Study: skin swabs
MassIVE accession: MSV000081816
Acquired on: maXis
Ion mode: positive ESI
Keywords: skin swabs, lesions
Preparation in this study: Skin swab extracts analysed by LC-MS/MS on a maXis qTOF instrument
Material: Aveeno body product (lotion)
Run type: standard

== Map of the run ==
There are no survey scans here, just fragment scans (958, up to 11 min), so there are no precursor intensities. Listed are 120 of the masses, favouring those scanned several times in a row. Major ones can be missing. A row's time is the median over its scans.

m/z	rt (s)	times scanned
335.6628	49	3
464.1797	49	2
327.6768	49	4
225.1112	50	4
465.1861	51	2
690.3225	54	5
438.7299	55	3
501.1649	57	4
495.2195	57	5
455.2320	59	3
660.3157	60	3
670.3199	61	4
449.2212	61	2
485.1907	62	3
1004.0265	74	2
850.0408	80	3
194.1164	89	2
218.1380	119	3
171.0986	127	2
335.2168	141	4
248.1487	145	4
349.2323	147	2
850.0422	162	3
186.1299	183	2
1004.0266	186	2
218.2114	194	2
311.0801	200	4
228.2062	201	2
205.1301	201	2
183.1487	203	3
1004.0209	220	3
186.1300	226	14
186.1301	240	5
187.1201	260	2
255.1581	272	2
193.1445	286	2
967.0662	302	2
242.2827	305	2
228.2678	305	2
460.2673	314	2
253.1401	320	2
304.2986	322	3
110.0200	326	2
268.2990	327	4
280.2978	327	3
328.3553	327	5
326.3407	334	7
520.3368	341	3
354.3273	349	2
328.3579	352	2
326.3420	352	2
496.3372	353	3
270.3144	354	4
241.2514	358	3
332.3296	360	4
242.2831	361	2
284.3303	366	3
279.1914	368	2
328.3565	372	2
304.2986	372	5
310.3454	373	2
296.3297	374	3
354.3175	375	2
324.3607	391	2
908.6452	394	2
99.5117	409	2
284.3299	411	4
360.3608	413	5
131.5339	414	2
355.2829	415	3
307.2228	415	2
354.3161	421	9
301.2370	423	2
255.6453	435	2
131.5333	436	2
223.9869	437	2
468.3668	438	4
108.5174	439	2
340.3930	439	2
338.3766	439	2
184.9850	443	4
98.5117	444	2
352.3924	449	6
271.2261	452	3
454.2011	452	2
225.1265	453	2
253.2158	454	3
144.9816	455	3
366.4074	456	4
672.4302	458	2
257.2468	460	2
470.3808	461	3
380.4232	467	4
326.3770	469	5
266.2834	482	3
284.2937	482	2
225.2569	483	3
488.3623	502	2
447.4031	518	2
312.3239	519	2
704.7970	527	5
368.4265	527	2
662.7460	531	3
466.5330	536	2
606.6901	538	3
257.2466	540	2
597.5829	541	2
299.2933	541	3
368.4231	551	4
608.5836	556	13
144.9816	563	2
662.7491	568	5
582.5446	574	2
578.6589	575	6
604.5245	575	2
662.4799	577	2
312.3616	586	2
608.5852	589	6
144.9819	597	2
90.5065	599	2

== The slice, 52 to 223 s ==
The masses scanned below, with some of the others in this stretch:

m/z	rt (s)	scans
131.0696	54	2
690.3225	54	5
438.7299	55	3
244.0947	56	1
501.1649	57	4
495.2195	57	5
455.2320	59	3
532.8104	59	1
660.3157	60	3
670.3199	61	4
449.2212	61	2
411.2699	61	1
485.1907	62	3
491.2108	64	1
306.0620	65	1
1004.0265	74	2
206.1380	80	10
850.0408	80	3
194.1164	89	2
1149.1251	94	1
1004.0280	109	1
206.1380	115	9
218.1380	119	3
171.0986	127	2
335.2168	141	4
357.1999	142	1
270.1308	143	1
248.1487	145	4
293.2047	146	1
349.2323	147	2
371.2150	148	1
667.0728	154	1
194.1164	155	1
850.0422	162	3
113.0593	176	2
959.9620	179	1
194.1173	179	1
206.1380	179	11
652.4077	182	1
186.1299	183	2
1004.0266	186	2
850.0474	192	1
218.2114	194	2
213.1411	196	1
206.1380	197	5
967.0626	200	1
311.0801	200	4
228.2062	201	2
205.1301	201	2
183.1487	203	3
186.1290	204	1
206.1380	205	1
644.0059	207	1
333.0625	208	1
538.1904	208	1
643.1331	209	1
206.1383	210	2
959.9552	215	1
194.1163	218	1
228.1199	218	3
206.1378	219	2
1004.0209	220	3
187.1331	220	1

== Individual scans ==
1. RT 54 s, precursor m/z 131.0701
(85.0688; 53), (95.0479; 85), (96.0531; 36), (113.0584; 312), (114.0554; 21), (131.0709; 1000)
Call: Composition C6H11O3+; not identified further. Estimated probability 1.00.
Peak formulas, by exact mass:
- 131.0709 = precursor
- 113.0584 = C6H9O2+ loss of H2O
- 95.0479 = C6H7O+ loss of 2 H2O

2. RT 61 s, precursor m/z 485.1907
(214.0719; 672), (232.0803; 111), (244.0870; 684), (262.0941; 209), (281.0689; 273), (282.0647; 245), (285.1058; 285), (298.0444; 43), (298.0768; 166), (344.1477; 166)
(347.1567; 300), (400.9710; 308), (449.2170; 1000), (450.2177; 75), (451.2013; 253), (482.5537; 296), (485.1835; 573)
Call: Precursor loses H2S to 451.2013, HCl to 449.2170.

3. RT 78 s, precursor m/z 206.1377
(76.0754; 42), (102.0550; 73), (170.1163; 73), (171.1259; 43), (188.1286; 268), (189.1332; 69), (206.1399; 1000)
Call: [M+H]+ of C9H19NO4: Dexpanthenol, CC(C)(CO)C(O)C(=O)NCCCO. Estimated probability 0.91. Class: Fatty Acyls.
Peak formulas, by exact mass:
- 206.1399 = precursor
- 188.1286 = C9H18NO3+ loss of H2O
- 170.1163 = C9H16NO2+ loss of 2 H2O
- 102.0550 = C4H8NO2+ (piece *C(=O)NCCCO)
- 76.0754 = C3H10NO+
Possible structures for C9H19NO4 [M+H]+ (probability):
- Dexpanthenol, CC(C)(CO)C(O)C(=O)NCCCO: 0.91
- none of these: 0.09

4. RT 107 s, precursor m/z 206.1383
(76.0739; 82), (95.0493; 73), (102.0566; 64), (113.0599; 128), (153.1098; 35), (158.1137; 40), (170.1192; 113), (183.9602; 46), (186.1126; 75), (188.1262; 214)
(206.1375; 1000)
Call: Level 3: C9H19NO4 | [M+H]+ | Dexpanthenol or isomer | N(CCCO)C(=O)C(O)C(C)(C)CO. (Lipids and lipid-like molecules / Fatty Acyls).
Peak formulas, by exact mass:
- 206.1375 = precursor
- 188.1262 = C9H18NO3+ loss of H2O
- 170.1192 = C9H16NO2+ loss of 2 H2O
- 113.0599 = C6H9O2+
- 102.0566 = C4H8NO2+
- 95.0493 = C6H7O+
- 76.0739 = C3H10NO+

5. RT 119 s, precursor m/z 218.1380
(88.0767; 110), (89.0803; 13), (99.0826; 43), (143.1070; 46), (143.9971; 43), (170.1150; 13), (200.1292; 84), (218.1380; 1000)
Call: Composition C10H20NO4+; not identified further. Estimated probability 0.91.
Peak formulas, by exact mass:
- 218.1380 = precursor
- 200.1292 = C10H18NO3+ loss of H2O
- 143.1070 = C8H15O2+ loss of C2H5NO2
- 88.0767 = C4H10NO+

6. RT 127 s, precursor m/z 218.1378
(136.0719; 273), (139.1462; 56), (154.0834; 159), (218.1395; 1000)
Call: Composition C10H20NO4+; not identified further. Estimated probability 0.93.

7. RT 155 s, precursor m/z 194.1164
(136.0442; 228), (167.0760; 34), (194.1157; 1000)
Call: Ion formula probably C11H16NO2+. This scan alone may not settle the call.

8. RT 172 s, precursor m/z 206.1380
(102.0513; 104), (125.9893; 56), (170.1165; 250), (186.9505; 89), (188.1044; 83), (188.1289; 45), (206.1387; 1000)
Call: Ion C9H20NO4+, likely [M+H]+ of C9H19NO4; structure open. Estimated probability 0.92.
Peak formulas, by exact mass:
- 206.1387 = precursor
- 188.1289 = C9H18NO3+ loss of H2O
- 170.1165 = C9H16NO2+ loss of 2 H2O
Possible structures for C9H19NO4 [M+H]+ (probability):
- Dexpanthenol, CC(C)(CO)C(O)C(=O)NCCCO: 0.15
- CC(NCCCCCC(=O)O)C(O)O: 0.15
- 6-(2,3-dihydroxypropylamino)hexanoic acid, O=C(O)CCCCCNCC(O)CO: 0.07
- CCCC(O)C1NC(CO)C(O)C1O: 0.06
- none of these: 0.57

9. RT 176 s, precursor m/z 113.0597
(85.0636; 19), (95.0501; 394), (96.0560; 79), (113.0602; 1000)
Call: Ion C6H9O2+, likely [M+H]+ of C6H8O2; structure open. Estimated probability 0.97.
Peak formulas, by exact mass:
- 113.0602 = precursor
- 95.0501 = C6H7O+ loss of H2O
- 85.0636 = C5H9O+ loss of CO
Possible structures for C6H8O2 [M+H]+ (probability):
- 2-Hydroxy-3-methyl-2-cyclopenten-1-one, CC1=C(O)C(=O)CC1: 0.16
- 1,2-Cyclohexanedione, O=C1CCCCC1=O: 0.11
- Parasorbic acid, CC1CC=CC(=O)O1: 0.06
- 3-hydroxycyclohex-2-enone, O=C1C=C(O)CCC1: 0.04
- none of these: 0.63

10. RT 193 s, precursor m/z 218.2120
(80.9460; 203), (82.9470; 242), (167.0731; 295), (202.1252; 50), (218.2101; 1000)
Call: Ion formula probably C12H28NO2+.

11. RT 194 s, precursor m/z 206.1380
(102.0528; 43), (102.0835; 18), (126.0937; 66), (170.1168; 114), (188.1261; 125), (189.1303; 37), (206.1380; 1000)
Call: [M+H]+ of C9H19NO4; a weak lead is Dexpanthenol, CC(C)(CO)C(O)C(=O)NCCCO or something close to it. This scan alone may not settle the call. Estimated probability 0.62.
Peak formulas, by exact mass:
- 206.1380 = precursor
- 188.1261 = C9H18NO3+ loss of H2O
- 170.1168 = C9H16NO2+ loss of 2 H2O
Possible structures for C9H19NO4 [M+H]+ (probability):
- Dexpanthenol, CC(C)(CO)C(O)C(=O)NCCCO: 0.45
- CC(NCCCCCC(=O)O)C(O)O: 0.13
- CCCC(O)C1NC(CO)C(O)C1O: 0.05
- none of these: 0.37

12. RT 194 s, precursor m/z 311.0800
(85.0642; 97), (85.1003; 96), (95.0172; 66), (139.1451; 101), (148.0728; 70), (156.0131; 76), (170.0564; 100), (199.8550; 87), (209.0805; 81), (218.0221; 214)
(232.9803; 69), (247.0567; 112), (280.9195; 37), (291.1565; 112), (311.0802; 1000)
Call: [M+H]+ of C12H14N4O4S; a weak lead is Sulfadimethoxine, COc1cc(NS(=O)(=O)c2ccc(N)cc2)nc(OC)n1 or something close to it. Estimated probability 0.63.
Peak formulas, by exact mass:
- 311.0802 = precursor
- 218.0221 = C6H8N3O4S+ loss of C6H7N
- 170.0564 = C6H8N3O3+
- 95.0172 = C2H7O2S+
- 85.0642 = C5H9O+
Possible structures for C12H14N4O4S [M+H]+ (probability):
- Sulfadimethoxine, COc1cc(NS(=O)(=O)c2ccc(N)cc2)nc(OC)n1: 0.43
- Sulfadoxine, COc1ncnc(NS(=O)(=O)c2ccc(N)cc2)c1OC: 0.05
- none of these: 0.52

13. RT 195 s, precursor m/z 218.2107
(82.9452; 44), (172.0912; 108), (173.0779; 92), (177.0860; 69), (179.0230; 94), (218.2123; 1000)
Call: Ion formula probably C12H28NO2+.

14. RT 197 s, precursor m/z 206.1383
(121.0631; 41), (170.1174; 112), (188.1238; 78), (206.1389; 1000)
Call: [M+H]+ of C9H19NO4; a weak lead is Dexpanthenol, CC(C)(CO)C(O)C(=O)NCCCO or something close to it. Estimated probability 0.53.
Peak formulas, by exact mass:
- 206.1389 = precursor
- 170.1174 = C9H16NO2+ loss of 2 H2O
- 121.0631 = C8H9O+
Possible structures for C9H19NO4 [M+H]+ (probability):
- Dexpanthenol, CC(C)(CO)C(O)C(=O)NCCCO: 0.49
- 2-(hydroxymethyl)-6-propylpiperidine-3,4,5-triol, CCCC1NC(CO)C(O)C(O)C1O: 0.06
- none of these: 0.45

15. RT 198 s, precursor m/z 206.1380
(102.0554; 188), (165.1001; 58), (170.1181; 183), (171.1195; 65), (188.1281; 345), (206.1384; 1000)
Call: Likely Dexpanthenol, CC(C)(CO)C(O)C(=O)NCCCO or a close isomer (C9H19NO4, [M+H]+). Estimated probability 0.79.
Peak formulas, by exact mass:
- 206.1384 = precursor
- 188.1281 = C9H18NO3+ loss of H2O
- 170.1181 = C9H16NO2+ loss of 2 H2O
- 102.0554 = C4H8NO2+
Possible structures for C9H19NO4 [M+H]+ (probability):
- Dexpanthenol, CC(C)(CO)C(O)C(=O)NCCCO: 0.49
- none of these: 0.51

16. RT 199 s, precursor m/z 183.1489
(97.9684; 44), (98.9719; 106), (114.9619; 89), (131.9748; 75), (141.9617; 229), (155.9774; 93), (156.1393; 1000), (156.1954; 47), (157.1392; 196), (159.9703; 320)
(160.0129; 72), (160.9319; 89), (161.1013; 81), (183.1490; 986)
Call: Ion C10H19N2O+, likely [M+H]+ of C10H18N2O; structure open. This scan alone may not settle the call. Estimated probability 0.83.
Peak formulas, by exact mass:
- 183.1490 = precursor
- 156.1393 = C9H18NO+ loss of HCN

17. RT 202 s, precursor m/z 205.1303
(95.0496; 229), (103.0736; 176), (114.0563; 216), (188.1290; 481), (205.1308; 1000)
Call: Appears at about the same time as scan 16, and together they fit one molecule, C10H18N2O, as [M+H]+ there and [M+Na]+ here. The ion is then C10H18N2NaO+.
Peak formulas, by exact mass:
- 205.1308 = precursor
- 95.0496 = C6H7O+

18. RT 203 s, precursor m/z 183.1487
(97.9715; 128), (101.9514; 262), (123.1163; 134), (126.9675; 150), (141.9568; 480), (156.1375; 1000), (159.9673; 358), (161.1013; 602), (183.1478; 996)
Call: Ion C10H19N2O+, likely [M+H]+ of C10H18N2O; structure open.

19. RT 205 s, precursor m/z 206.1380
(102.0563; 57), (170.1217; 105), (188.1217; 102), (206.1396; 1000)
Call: Composition C9H20NO4+; not identified further. This scan alone may not settle the call.

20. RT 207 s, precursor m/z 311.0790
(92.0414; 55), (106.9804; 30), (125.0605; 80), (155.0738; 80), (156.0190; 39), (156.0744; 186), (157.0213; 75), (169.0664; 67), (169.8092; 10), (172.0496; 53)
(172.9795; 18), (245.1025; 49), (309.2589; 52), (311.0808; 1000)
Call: Ion formula probably C12H15N4O4S+. Estimated probability 0.63.
Peak formulas, by exact mass:
- 311.0808 = precursor
- 245.1025 = C12H13N4O2+ loss of H2O2S
- 172.0496 = C9H6N3O+
- 125.0605 = C7H9O2+
- 106.9804 = C2H3O3S+

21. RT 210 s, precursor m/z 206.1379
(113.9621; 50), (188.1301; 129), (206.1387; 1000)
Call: Tentatively Dexpanthenol, CC(C)(CO)C(O)C(=O)NCCCO (C9H19NO4, [M+H]+). This scan alone may not settle the call. Estimated probability 0.70.
Peak formulas, by exact mass:
- 206.1387 = precursor
- 188.1301 = C9H18NO3+ loss of H2O
Possible structures for C9H19NO4 [M+H]+ (probability):
- Dexpanthenol, CC(C)(CO)C(O)C(=O)NCCCO: 0.70
- 2,4-dihydroxy-N-(3-hydroxypropyl)-2,3-dimethylbutanamide, CC(CO)C(C)(O)C(=O)NCCCO: 0.04
- CC(O)CNC(=O)C(O)C(C)(C)CO (in silico): 0.03
- none of these: 0.23

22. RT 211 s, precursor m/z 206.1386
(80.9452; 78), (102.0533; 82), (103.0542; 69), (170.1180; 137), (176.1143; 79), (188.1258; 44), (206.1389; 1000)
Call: Tentatively Dexpanthenol, CC(C)(CO)C(O)C(=O)NCCCO (C9H19NO4, [M+H]+). Estimated probability 0.61.
Peak formulas, by exact mass:
- 206.1389 = precursor
- 188.1258 = C9H18NO3+ loss of H2O
- 170.1180 = C9H16NO2+ loss of 2 H2O
- 103.0542 = C8H7+
- 102.0533 = C4H8NO2+
Possible structures for C9H19NO4 [M+H]+ (probability):
- Dexpanthenol, CC(C)(CO)C(O)C(=O)NCCCO: 0.61
- none of these: 0.39

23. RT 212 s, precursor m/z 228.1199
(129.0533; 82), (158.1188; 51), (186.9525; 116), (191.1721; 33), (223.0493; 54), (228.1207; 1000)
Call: Composition C9H19NNaO4+; not identified further. Another ion of the same compound would help confirm this.

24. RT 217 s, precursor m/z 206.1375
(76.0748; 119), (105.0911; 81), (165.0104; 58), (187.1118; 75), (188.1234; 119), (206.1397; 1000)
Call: Tentatively Dexpanthenol, CC(C)(CO)C(O)C(=O)NCCCO (C9H19NO4, [M+H]+).

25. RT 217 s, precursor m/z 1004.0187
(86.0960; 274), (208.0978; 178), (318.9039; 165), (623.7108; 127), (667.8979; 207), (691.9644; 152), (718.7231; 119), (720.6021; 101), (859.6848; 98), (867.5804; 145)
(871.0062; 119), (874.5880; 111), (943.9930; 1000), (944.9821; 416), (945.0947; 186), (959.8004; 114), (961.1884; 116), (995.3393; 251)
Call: Precursor loses C2H4O2 to 943.9930. By mass alone: 86.0960 C5H12N+.

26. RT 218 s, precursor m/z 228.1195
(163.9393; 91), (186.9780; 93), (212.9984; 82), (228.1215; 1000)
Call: Ion formula probably C9H19NNaO4+. Another ion of the same compound would help confirm this.

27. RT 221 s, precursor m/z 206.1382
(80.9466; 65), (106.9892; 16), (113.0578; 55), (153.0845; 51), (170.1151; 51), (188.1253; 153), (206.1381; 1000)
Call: Composition C9H20NO4+; not identified further. This scan alone may not settle the call.

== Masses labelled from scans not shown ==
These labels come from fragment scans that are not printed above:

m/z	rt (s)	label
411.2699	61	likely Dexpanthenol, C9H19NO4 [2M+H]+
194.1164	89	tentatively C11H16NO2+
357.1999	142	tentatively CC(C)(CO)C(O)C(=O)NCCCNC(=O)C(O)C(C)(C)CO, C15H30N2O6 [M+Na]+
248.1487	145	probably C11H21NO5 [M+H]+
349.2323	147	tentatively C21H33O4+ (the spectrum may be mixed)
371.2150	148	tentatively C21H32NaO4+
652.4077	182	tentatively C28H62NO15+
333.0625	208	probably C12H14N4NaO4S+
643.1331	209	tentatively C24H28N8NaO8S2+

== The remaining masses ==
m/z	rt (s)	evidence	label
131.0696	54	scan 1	C6H11O3+
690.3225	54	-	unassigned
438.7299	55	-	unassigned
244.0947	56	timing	probably [M+K]+ of the molecule that gives 411.2699 (likely Dexpanthenol)
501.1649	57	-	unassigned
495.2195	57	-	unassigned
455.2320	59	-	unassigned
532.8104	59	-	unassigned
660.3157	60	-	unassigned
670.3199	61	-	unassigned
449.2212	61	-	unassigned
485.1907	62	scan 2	unassigned
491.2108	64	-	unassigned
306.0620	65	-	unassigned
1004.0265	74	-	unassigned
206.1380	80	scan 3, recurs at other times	Dexpanthenol, C9H19NO4 [M+H]+ (perhaps background, or a peak's tail)
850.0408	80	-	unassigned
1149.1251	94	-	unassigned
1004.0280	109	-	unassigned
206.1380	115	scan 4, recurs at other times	tentatively Dexpanthenol or an isomer, C9H19NO4 [M+H]+ (perhaps background, or a peak's tail)
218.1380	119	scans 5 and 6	C10H20NO4+
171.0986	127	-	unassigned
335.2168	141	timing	probably [M+H]+ of the molecule that gives 357.1999 (tentatively CC(C)(CO)C(O)C(=O)NCCCNC(=O)C(O)C(C)(C)CO)
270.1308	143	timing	probably [M+Na]+ of the molecule that gives 248.1487 (C11H21NO5)
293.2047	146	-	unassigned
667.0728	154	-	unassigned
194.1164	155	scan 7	tentatively C11H16NO2+
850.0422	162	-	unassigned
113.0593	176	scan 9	probably C6H8O2 [M+H]+
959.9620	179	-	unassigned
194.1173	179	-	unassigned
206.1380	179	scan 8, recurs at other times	probably C9H19NO4 [M+H]+ (perhaps background, or a peak's tail)
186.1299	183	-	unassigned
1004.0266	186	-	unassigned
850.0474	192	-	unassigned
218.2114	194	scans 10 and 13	tentatively C12H28NO2+
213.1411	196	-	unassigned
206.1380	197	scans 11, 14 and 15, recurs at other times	likely Dexpanthenol or an isomer, C9H19NO4 [M+H]+ (perhaps background, or a peak's tail)
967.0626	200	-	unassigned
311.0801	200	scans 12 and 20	tentatively Sulfadimethoxine or an isomer, C12H14N4O4S [M+H]+, often an added standard
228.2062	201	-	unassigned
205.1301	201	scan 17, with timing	probably [M+Na]+ of the molecule that gives 183.1487 (C10H18N2O)
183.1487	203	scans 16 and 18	probably C10H18N2O [M+H]+
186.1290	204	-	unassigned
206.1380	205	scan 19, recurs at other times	probably C9H20NO4+ (perhaps background, or a peak's tail)
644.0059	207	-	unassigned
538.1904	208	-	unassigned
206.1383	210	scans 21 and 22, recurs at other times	tentatively Dexpanthenol, C9H19NO4 [M+H]+ (perhaps background, or a peak's tail)
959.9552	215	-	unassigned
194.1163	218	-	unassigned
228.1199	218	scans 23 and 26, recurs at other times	probably C9H19NNaO4+ (perhaps background, or a peak's tail)
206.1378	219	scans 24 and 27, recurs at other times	tentatively Dexpanthenol, C9H19NO4 [M+H]+ (perhaps background, or a peak's tail)
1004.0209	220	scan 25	unassigned
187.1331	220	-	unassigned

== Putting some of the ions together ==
- At 61 s, 2 masses probably come from one molecule, likely Dexpanthenol (C9H19NO4): 411.2699 [2M+H]+ and 244.0947 [M+K]+.
- At 142 s, 2 masses probably come from one molecule, tentatively CC(C)(CO)C(O)C(=O)NCCCNC(=O)C(O)C(C)(C)CO (C15H30N2O6): 357.1999 [M+Na]+ and 335.2168 [M+H]+.
- At 145 s, 2 masses probably come from one molecule, C11H21NO5: 248.1487 [M+H]+ and 270.1308 [M+Na]+.
- At 203 s, 2 masses probably come from one molecule, C10H18N2O: 183.1487 [M+H]+ and 205.1301 [M+Na]+.